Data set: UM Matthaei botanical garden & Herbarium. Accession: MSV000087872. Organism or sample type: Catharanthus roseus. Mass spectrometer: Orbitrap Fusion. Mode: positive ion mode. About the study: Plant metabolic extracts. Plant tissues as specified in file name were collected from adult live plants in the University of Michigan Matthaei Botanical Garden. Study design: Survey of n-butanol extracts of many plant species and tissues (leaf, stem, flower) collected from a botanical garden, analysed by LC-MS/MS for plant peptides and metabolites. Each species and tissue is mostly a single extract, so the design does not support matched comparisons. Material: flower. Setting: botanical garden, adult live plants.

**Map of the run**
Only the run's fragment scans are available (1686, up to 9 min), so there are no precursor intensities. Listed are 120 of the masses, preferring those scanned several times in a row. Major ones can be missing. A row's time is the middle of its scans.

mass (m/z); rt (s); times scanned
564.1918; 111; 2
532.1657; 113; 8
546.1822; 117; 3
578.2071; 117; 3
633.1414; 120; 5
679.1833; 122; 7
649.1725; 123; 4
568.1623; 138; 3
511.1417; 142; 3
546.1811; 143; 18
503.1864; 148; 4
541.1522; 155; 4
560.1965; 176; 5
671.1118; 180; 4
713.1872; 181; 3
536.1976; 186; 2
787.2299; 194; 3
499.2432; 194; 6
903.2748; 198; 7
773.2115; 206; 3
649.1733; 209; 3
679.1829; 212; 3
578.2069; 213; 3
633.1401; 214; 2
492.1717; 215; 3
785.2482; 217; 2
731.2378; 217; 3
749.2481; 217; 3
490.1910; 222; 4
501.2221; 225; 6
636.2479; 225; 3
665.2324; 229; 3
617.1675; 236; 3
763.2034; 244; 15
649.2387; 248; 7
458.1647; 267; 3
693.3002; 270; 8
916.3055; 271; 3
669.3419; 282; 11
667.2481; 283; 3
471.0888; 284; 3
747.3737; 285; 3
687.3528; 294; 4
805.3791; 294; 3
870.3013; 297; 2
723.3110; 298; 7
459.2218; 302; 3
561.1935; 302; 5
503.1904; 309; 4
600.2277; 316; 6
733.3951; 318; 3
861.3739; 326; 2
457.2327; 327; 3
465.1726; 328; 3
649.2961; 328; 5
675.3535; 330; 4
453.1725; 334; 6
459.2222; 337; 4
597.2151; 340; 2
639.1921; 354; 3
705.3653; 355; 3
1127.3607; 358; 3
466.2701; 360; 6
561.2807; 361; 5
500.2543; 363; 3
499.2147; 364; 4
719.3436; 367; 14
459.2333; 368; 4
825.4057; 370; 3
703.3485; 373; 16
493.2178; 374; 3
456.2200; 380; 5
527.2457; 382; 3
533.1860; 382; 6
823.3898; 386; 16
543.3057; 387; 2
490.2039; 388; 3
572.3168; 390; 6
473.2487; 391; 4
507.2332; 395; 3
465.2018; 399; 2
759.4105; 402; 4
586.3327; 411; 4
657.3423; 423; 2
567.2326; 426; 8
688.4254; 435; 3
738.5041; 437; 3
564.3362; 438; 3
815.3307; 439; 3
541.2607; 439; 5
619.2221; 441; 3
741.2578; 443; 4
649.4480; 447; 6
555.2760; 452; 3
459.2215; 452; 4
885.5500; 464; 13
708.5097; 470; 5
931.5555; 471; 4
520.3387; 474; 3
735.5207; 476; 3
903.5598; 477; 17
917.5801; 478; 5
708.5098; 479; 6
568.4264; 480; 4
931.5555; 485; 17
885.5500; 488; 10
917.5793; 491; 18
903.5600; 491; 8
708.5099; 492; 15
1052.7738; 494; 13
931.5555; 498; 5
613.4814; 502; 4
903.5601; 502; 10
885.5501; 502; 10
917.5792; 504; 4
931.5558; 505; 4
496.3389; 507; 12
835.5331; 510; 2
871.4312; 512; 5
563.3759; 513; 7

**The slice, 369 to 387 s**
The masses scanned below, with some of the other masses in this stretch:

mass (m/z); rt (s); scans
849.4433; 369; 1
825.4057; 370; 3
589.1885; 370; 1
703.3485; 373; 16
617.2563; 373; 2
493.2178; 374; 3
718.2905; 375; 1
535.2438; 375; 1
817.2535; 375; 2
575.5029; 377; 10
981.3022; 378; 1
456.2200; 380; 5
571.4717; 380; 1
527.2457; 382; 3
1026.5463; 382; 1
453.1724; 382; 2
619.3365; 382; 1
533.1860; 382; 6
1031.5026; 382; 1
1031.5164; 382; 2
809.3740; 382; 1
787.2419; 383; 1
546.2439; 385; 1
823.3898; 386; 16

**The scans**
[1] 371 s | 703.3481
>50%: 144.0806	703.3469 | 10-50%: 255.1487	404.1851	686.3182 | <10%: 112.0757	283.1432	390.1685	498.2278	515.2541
C42H47N4O6+; most likely C42H46N4O6 as [M+H]+. No structure assigned. (p = 0.86).
Peak assignments: 112.0757 C6H10NO+ | 144.0806 C10H10N+ | 255.1487 C16H19N2O+ | 283.1432 C17H19N2O2+ | 404.1851 C25H26NO4+ | 498.2278 C31H32NO5+ | 515.2541 C31H35N2O5+ | 703.3469 C42H47N4O6+ (precursor)
Chance of each structure for C42H46N4O6 [M+H]+: 8% CCC12C=CCN3CCC4(C(=C(C(=O)OC)C1)Nc1cc(O)c(C5C6OC6C67CCC8(Nc9ccccc9C89CCN5C69)C(C(=O)OC)C7)cc14)C32 | 6% Melosuavine E, CCC12C=CCN3CCC4(C(=Nc5cc(O)c(C6C=CC7(CC)CC(C(=O)OC)C8=Nc9c(O)cccc9C89CCN6C79)cc54)C(C(=O)OC)C1)C32 | 4% CCC12CC(C(=O)OC)=C3Nc4ccccc4C34CCN(C(c3ccc5c(c3)C36CCN7CC=CC8(CC3(C(=O)OC)C(O)(N5)C8C)C76)C3OC31)C42 | 82% something else

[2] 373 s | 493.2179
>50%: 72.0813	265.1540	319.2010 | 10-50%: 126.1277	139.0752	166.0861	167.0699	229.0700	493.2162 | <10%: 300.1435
Formula candidates: C24H33N2O9+, score 0.58. If right, neutral C24H32N2O9, [M+H]+. Assuming C24H33N2O9+: fragment formulas: 319.2010 C18H27N2O3+, 300.1435 C14H22NO6+, 265.1540 C14H21N2O3+, 229.0700 C10H13O6+, 167.0699 C9H11O3+, 166.0861 C9H12NO2+, 139.0752 C8H11O2+, 126.1277 C8H16N+, 72.0813 C4H10N+. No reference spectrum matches.

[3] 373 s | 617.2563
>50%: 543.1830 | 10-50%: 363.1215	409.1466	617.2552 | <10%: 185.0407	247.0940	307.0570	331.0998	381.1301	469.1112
C30H42NaO12+; most likely C30H42O12 as [M+Na]+. No structure assigned. (p = 0.92).
Peak assignments: 247.0940 C12H16NaO4+ | 307.0570 C16H12NaO5+ | 331.0998 C12H20NaO9+ | 363.1215 C20H20NaO5+ | 381.1301 C20H22NaO6+ | 409.1466 C18H26NaO9+ | 543.1830 C26H32NaO11+ (loss of C4H10O) | 617.2552 C30H42NaO12+ (precursor)

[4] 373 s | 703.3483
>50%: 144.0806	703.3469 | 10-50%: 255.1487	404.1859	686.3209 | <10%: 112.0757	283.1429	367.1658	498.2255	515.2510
C42H47N4O6+; most likely C42H46N4O6 as [M+H]+. No structure assigned. (p = 0.86).
Peak assignments: 112.0757 C6H10NO+ | 144.0806 C10H10N+ | 255.1487 C16H19N2O+ | 283.1429 C17H19N2O2+ | 367.1658 C21H23N2O4+ | 404.1859 C25H26NO4+ | 686.3209 C42H44N3O6+ (loss of NH3) | 703.3469 C42H47N4O6+ (precursor)
Chance of each structure for C42H46N4O6 [M+H]+: 8% CCC12C=CCN3CCC4(C(=C(C(=O)OC)C1)Nc1cc(O)c(C5C6OC6C67CCC8(Nc9ccccc9C89CCN5C69)C(C(=O)OC)C7)cc14)C32 | 6% Melosuavine E, CCC12C=CCN3CCC4(C(=Nc5cc(O)c(C6C=CC7(CC)CC(C(=O)OC)C8=Nc9c(O)cccc9C89CCN6C79)cc54)C(C(=O)OC)C1)C32 | 4% CCC12CC(C(=O)OC)=C3Nc4ccccc4C34CCN(C(c3ccc5c(c3)C36CCN7CC=CC8(CC3(C(=O)OC)C(O)(N5)C8C)C76)C3OC31)C42 | 82% something else

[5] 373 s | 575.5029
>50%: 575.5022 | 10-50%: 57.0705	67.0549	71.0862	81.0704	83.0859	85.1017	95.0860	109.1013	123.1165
C37H67O4+; most likely C37H68O5 as [M+H-H2O]+. No structure assigned. (p = 0.81).
Peak assignments: 57.0705 C4H9+ | 67.0549 C5H7+ | 71.0862 C5H11+ | 81.0704 C6H9+ | 83.0859 C6H11+ | 85.1017 C6H13+ | 95.0860 C7H11+ | 109.1013 C8H13+ | 123.1165 C9H15+ | 575.5022 C37H67O4+ (precursor)

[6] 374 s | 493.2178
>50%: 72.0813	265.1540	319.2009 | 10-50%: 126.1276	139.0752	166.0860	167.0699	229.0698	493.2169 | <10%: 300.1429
Formula candidates: C24H33N2O9+, score 0.59. If right, neutral C24H32N2O9, [M+H]+. Assuming C24H33N2O9+: fragment formulas: 319.2009 C18H27N2O3+, 300.1429 C14H22NO6+, 265.1540 C14H21N2O3+, 229.0698 C10H13O6+, 167.0699 C9H11O3+, 166.0860 C9H12NO2+, 139.0752 C8H11O2+, 126.1276 C8H16N+, 72.0813 C4H10N+. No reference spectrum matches.

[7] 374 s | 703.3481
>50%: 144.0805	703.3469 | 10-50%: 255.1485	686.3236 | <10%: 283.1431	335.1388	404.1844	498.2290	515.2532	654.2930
C42H47N4O6+; most likely C42H46N4O6 as [M+H]+. No structure assigned. (p = 0.86).
Peak assignments: 144.0805 C10H10N+ | 255.1485 C16H19N2O+ | 283.1431 C17H19N2O2+ | 335.1388 C20H19N2O3+ | 404.1844 C25H26NO4+ | 498.2290 C31H32NO5+ | 515.2532 C31H35N2O5+ | 654.2930 C41H40N3O5+ | 686.3236 C42H44N3O6+ (loss of NH3) | 703.3469 C42H47N4O6+ (precursor)
Chance of each structure for C42H46N4O6 [M+H]+: 8% CCC12C=CCN3CCC4(C(=C(C(=O)OC)C1)Nc1cc(O)c(C5C6OC6C67CCC8(Nc9ccccc9C89CCN5C69)C(C(=O)OC)C7)cc14)C32 | 6% Melosuavine E, CCC12C=CCN3CCC4(C(=Nc5cc(O)c(C6C=CC7(CC)CC(C(=O)OC)C8=Nc9c(O)cccc9C89CCN6C79)cc54)C(C(=O)OC)C1)C32 | 4% CCC12CC(C(=O)OC)=C3Nc4ccccc4C34CCN(C(c3ccc5c(c3)C36CCN7CC=CC8(CC3(C(=O)OC)C(O)(N5)C8C)C76)C3OC31)C42 | 82% something else

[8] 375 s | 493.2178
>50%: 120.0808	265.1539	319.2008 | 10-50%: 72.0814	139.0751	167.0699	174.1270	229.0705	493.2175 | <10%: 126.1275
Small ions: 174.1270 C12H16N+, 126.1275 C8H16N+, 120.0808 C8H10N+, 72.0814 C4H10N+. Often a marker: 120.0808 (phenylalanine immonium); isomers are possible. Formula candidates: C24H33N2O9+, score 0.34. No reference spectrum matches.

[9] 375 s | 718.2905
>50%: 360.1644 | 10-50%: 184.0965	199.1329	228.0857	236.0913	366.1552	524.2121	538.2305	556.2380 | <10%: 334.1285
Neutral losses: C6H10O5 to 556.2380. Formula candidates: C32H48NO17+, score 0.72. If right, neutral C32H44O17, [M+NH4]+. Assuming C32H48NO17+: assigned ions: 556.2380 C26H38NO12+, 538.2305 C26H36NO11+, 524.2121 C25H34NO11+, 366.1552 C18H24NO7+, 360.1644 C16H26NO8+, 334.1285 C17H20NO6+, 236.0913 C12H14NO4+, 228.0857 C10H14NO5+, 199.1329 C11H19O3+, 184.0965 C9H14NO3+. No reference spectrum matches.

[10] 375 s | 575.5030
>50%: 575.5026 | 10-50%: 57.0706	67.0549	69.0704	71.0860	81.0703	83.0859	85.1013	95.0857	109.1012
C37H67O4+; most likely C37H68O5 as [M+H-H2O]+. No structure assigned. (p = 0.82).
Peak assignments: 57.0706 C4H9+ | 67.0549 C5H7+ | 69.0704 C5H9+ | 71.0860 C5H11+ | 81.0703 C6H9+ | 83.0859 C6H11+ | 85.1013 C6H13+ | 95.0857 C7H11+ | 109.1012 C8H13+ | 575.5026 C37H67O4+ (precursor)

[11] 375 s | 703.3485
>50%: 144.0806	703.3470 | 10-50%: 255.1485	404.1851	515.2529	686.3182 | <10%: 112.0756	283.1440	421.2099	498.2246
C42H47N4O6+; most likely C42H46N4O6 as [M+H]+. No structure assigned. (p = 0.86).
Peak assignments: 112.0756 C6H10NO+ | 144.0806 C10H10N+ | 255.1485 C16H19N2O+ | 283.1440 C17H19N2O2+ | 404.1851 C25H26NO4+ | 515.2529 C31H35N2O5+ | 703.3470 C42H47N4O6+ (precursor)
Chance of each structure for C42H46N4O6 [M+H]+: 8% CCC12C=CCN3CCC4(C(=C(C(=O)OC)C1)Nc1cc(O)c(C5C6OC6C67CCC8(Nc9ccccc9C89CCN5C69)C(C(=O)OC)C7)cc14)C32 | 6% Melosuavine E, CCC12C=CCN3CCC4(C(=Nc5cc(O)c(C6C=CC7(CC)CC(C(=O)OC)C8=Nc9c(O)cccc9C89CCN6C79)cc54)C(C(=O)OC)C1)C32 | 4% CCC12CC(C(=O)OC)=C3Nc4ccccc4C34CCN(C(c3ccc5c(c3)C36CCN7CC=CC8(CC3(C(=O)OC)C(O)(N5)C8C)C76)C3OC31)C42 | 82% something else

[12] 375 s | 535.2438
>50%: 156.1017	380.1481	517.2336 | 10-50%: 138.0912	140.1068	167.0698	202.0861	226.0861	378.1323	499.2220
Neutral losses: H2O to 517.2336, 2 H2O to 499.2220. Formula candidates: C30H35N2O7+, score 0.65. If right, neutral C30H34N2O7, [M+H]+. Assuming C30H35N2O7+: peaks explained: 517.2336 C30H33N2O6+, 499.2220 C30H31N2O5+, 380.1481 C22H22NO5+, 378.1323 C22H20NO5+, 226.0861 C14H12NO2+, 202.0861 C12H12NO2+, 167.0698 C9H11O3+, 156.1017 C8H14NO2+, 140.1068 C8H14NO+, 138.0912 C8H12NO+. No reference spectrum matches.

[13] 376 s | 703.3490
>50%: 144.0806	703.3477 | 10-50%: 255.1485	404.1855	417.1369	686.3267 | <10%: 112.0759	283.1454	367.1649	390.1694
C42H47N4O6+; most likely C42H46N4O6 as [M+H]+. No structure assigned. (p = 0.85).
Peak assignments: 112.0759 C6H10NO+ | 144.0806 C10H10N+ | 255.1485 C16H19N2O+ | 283.1454 C17H19N2O2+ | 367.1649 C21H23N2O4+ | 390.1694 C24H24NO4+ | 404.1855 C25H26NO4+ | 417.1369 C28H19NO3+• | 703.3477 C42H47N4O6+ (precursor)
Chance of each structure for C42H46N4O6 [M+H]+: 8% CCC12C=CCN3CCC4(C(=C(C(=O)OC)C1)Nc1cc(O)c(C5C6OC6C67CCC8(Nc9ccccc9C89CCN5C69)C(C(=O)OC)C7)cc14)C32 | 6% Melosuavine E, CCC12C=CCN3CCC4(C(=Nc5cc(O)c(C6C=CC7(CC)CC(C(=O)OC)C8=Nc9c(O)cccc9C89CCN6C79)cc54)C(C(=O)OC)C1)C32 | 4% CCC12CC(C(=O)OC)=C3Nc4ccccc4C34CCN(C(c3ccc5c(c3)C36CCN7CC=CC8(CC3(C(=O)OC)C(O)(N5)C8C)C76)C3OC31)C42 | 82% something else

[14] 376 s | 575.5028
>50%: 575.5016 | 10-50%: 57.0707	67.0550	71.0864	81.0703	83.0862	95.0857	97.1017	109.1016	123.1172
C37H67O4+; most likely C37H68O5 as [M+H-H2O]+. No structure assigned. (p = 0.81).
Peak assignments: 57.0707 C4H9+ | 67.0550 C5H7+ | 71.0864 C5H11+ | 81.0703 C6H9+ | 83.0862 C6H11+ | 95.0857 C7H11+ | 97.1017 C7H13+ | 109.1016 C8H13+ | 123.1172 C9H15+ | 575.5016 C37H67O4+ (precursor)

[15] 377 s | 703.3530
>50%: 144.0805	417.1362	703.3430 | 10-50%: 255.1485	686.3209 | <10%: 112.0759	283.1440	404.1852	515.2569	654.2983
C42H47N4O6+; most likely C42H46N4O6 as [M+H]+. No structure assigned. A better scan would help confirm this. (p = 0.78).
Peak assignments: 112.0759 C6H10NO+ | 144.0805 C10H10N+ | 255.1485 C16H19N2O+ | 283.1440 C17H19N2O2+ | 404.1852 C25H26NO4+ | 515.2569 C36H35O3+ | 654.2983 C41H40N3O5+ | 686.3209 C42H44N3O6+ (loss of NH3) | 703.3430 C42H47N4O6+ (precursor)
Chance of each structure for C42H46N4O6 [M+H]+: 7% CCC12C=CCN3CCC4(C(=C(C(=O)OC)C1)Nc1cc(O)c(C5C6OC6C67CCC8(Nc9ccccc9C89CCN5C69)C(C(=O)OC)C7)cc14)C32 | 5% Melosuavine E, CCC12C=CCN3CCC4(C(=Nc5cc(O)c(C6C=CC7(CC)CC(C(=O)OC)C8=Nc9c(O)cccc9C89CCN6C79)cc54)C(C(=O)OC)C1)C32 | 3% CCC12CC(C(=O)OC)=C3Nc4ccccc4C34CCN(C(c3ccc5c(c3)C36CCN7CC=CC8(CC3(C(=O)OC)C(O)(N5)C8C)C76)C3OC31)C42 | 85% something else

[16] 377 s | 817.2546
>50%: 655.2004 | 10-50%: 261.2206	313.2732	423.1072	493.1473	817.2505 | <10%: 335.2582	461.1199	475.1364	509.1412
Neutral losses: C6H10O5 to 655.2004, C12H20O10 to 493.1473. Formula: undetermined. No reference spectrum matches.

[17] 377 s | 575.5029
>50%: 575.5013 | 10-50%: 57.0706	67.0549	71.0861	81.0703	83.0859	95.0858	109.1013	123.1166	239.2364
C37H67O4+; most likely C37H68O5 as [M+H-H2O]+. No structure assigned. (p = 0.85).
Peak assignments: 57.0706 C4H9+ | 67.0549 C5H7+ | 71.0861 C5H11+ | 81.0703 C6H9+ | 83.0859 C6H11+ | 95.0858 C7H11+ | 109.1013 C8H13+ | 123.1166 C9H15+ | 239.2364 C16H31O+ | 575.5013 C37H67O4+ (precursor)

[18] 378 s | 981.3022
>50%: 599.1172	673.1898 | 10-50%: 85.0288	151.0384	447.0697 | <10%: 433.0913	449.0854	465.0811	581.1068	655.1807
Tentative composition C48H53O22+. This ion alone may not settle the call. (p = 0.68).
Peak assignments: 85.0288 C4H5O2+ | 151.0384 C8H7O3+ | 433.0913 C24H17O8+ | 447.0697 C24H15O9+ | 449.0854 C24H17O9+ | 465.0811 C24H17O10+ | 581.1068 C32H21O11+ | 599.1172 C32H23O12+ | 655.1807 C36H31O12+ | 673.1898 C36H33O13+

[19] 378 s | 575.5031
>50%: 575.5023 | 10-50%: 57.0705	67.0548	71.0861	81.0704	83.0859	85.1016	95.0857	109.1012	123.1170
C37H67O4+; most likely C37H68O5 as [M+H-H2O]+. No structure assigned. (p = 0.81).
Peak assignments: 57.0705 C4H9+ | 67.0548 C5H7+ | 71.0861 C5H11+ | 81.0704 C6H9+ | 83.0859 C6H11+ | 85.1016 C6H13+ | 95.0857 C7H11+ | 109.1012 C8H13+ | 123.1170 C9H15+ | 575.5023 C37H67O4+ (precursor)

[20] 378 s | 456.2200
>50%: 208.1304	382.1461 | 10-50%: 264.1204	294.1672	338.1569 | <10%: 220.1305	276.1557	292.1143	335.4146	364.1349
Neutral losses: C6H10O5 to 294.1672. Formula candidates: C20H35NNaO9+, score 0.32. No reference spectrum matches.

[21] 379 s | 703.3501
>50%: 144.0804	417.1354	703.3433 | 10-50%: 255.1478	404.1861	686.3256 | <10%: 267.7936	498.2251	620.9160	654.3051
Neutral losses: NH3 to 686.3256. Small ions: 144.0804 C10H10N+. Formula candidates: C42H47N4O6+, score 0.17. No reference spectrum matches.

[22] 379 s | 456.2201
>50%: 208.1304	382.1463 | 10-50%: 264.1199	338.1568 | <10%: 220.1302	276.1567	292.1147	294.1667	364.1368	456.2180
Formula candidates: C20H35NNaO9+, score 0.32. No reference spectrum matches.

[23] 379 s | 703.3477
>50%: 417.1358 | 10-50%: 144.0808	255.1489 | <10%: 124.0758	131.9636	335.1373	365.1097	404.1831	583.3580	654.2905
C42H47N4O6+; most likely C42H46N4O6 as [M+H]+. No structure assigned. A better scan would help confirm this. (p = 0.80).
Peak assignments: 144.0808 C10H10N+ | 255.1489 C16H19N2O+ | 335.1373 C20H19N2O3+ | 404.1831 C20H26N3O6+
Chance of each structure for C42H46N4O6 [M+H]+: 7% CCC12C=CCN3CCC4(C(=C(C(=O)OC)C1)Nc1cc(O)c(C5C6OC6C67CCC8(Nc9ccccc9C89CCN5C69)C(C(=O)OC)C7)cc14)C32 | 5% Melosuavine E, CCC12C=CCN3CCC4(C(=Nc5cc(O)c(C6C=CC7(CC)CC(C(=O)OC)C8=Nc9c(O)cccc9C89CCN6C79)cc54)C(C(=O)OC)C1)C32 | 3% CCC12CC(C(=O)OC)=C3Nc4ccccc4C34CCN(C(c3ccc5c(c3)C36CCN7CC=CC8(CC3(C(=O)OC)C(O)(N5)C8C)C76)C3OC31)C42 | 85% something else

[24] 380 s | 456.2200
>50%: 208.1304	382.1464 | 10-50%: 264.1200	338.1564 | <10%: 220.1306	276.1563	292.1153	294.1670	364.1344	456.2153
Formula candidates: C20H35NNaO9+, score 0.28. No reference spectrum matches.

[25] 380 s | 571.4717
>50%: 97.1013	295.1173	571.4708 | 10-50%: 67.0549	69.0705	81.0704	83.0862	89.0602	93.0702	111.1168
The ion is C37H63O4+. (p = 0.96). Class: Glycerolipids. A better scan would help confirm this.
Peak assignments: 67.0549 C5H7+ | 69.0705 C5H9+ | 81.0704 C6H9+ | 83.0862 C6H11+ | 93.0702 C7H9+ | 97.1013 C7H13+ | 111.1168 C8H15+ | 571.4708 C37H63O4+ (precursor)

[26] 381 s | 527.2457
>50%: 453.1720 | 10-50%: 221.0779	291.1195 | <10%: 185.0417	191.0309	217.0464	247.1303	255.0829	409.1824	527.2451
Tentative composition C26H39O11+. A better scan would help confirm this.

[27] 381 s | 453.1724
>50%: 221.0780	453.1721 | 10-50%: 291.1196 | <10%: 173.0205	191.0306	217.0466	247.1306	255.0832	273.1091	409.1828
C20H30NaO10+; most likely C20H30O10 as [M+Na]+. No structure assigned. (p = 0.98).
Peak assignments: 173.0205 C8H6NaO3+ | 191.0306 C8H8NaO4+ | 217.0466 C10H10NaO4+ | 221.0780 C10H14NaO4+ | 247.1306 C13H20NaO3+ | 255.0832 C10H16NaO6+ | 273.1091 C14H18NaO4+ | 291.1196 C14H20NaO5+ | 409.1828 C19H30NaO8+ (loss of CO2) | 453.1721 C20H30NaO10+ (precursor)
Chance of each structure for C20H30O10 [M+Na]+: 12% C=CC1C(OC2OC(CO)C(O)C(O)C2O)OC=C2C(=O)OC(OCCCC)CC21 | 10% C=CC1C(OC2OC(CO)C(O)C(O)C2O)OC=C(C(=O)OCCCC)C1CC=O | 78% something else

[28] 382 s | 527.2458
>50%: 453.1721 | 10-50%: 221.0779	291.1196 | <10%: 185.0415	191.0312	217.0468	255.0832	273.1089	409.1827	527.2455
Tentative composition C26H39O11+. A better scan would help confirm this.

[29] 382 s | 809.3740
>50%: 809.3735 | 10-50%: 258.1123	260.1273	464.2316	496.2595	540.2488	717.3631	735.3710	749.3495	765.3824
Neutral losses: CO2 to 765.3824, C2H4O2 to 749.3495, C2H2O3 to 735.3710. Formula: undetermined. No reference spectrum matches.

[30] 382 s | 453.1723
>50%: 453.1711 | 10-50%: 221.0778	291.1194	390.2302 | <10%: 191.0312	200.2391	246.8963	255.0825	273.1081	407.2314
Tentative composition C29H25O5+. May be an in-source fragment.

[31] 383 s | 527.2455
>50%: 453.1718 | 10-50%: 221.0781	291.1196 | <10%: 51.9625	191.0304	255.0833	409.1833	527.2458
Tentative composition C26H39O11+. A better scan would help confirm this.

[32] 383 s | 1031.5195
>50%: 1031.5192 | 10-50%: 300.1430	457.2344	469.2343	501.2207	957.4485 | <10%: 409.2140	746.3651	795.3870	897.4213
Tentative composition C51H81O21+. What was isolated is the M+2 isotope of that ion.

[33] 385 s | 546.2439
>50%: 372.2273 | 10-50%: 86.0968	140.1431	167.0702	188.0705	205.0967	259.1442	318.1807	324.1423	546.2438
Small ions: 140.1431 C9H18N+, 86.0968 C5H12N+. Often a marker: 86.0968 (leucine or isoleucine immonium); isomers are possible. Formula: undetermined. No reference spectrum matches.

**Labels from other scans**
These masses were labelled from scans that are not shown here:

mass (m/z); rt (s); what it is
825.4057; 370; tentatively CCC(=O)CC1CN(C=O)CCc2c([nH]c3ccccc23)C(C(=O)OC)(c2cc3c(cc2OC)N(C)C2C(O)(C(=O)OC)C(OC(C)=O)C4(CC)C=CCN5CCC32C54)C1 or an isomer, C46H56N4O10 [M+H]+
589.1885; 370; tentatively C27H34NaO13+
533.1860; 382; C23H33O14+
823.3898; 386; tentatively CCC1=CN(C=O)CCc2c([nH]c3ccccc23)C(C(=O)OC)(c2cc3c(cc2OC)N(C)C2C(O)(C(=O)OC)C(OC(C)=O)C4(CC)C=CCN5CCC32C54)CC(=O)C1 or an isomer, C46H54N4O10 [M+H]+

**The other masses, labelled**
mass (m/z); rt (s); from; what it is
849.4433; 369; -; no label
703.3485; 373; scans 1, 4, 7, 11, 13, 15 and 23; probably C42H46N4O6 [M+H]+
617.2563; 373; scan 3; probably C30H42O12 [M+Na]+
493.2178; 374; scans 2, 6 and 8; no label
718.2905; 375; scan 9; no label
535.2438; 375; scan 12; no label
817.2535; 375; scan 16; no label
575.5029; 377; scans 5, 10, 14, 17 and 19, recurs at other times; probably C37H68O5 [M+H-H2O]+ (perhaps background, or a peak's tail)
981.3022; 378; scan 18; tentatively C48H53O22+
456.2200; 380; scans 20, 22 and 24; no label
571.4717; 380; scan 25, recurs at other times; probably C37H63O4+ (perhaps background, or a peak's tail)
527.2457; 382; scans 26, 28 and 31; tentatively C26H39O11+
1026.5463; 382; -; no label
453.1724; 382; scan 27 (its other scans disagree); probably C20H30O10 [M+Na]+
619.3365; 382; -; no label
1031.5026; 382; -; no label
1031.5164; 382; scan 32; perhaps an isotope peak of C51H81O21+
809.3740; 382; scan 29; no label
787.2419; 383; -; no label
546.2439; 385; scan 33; no label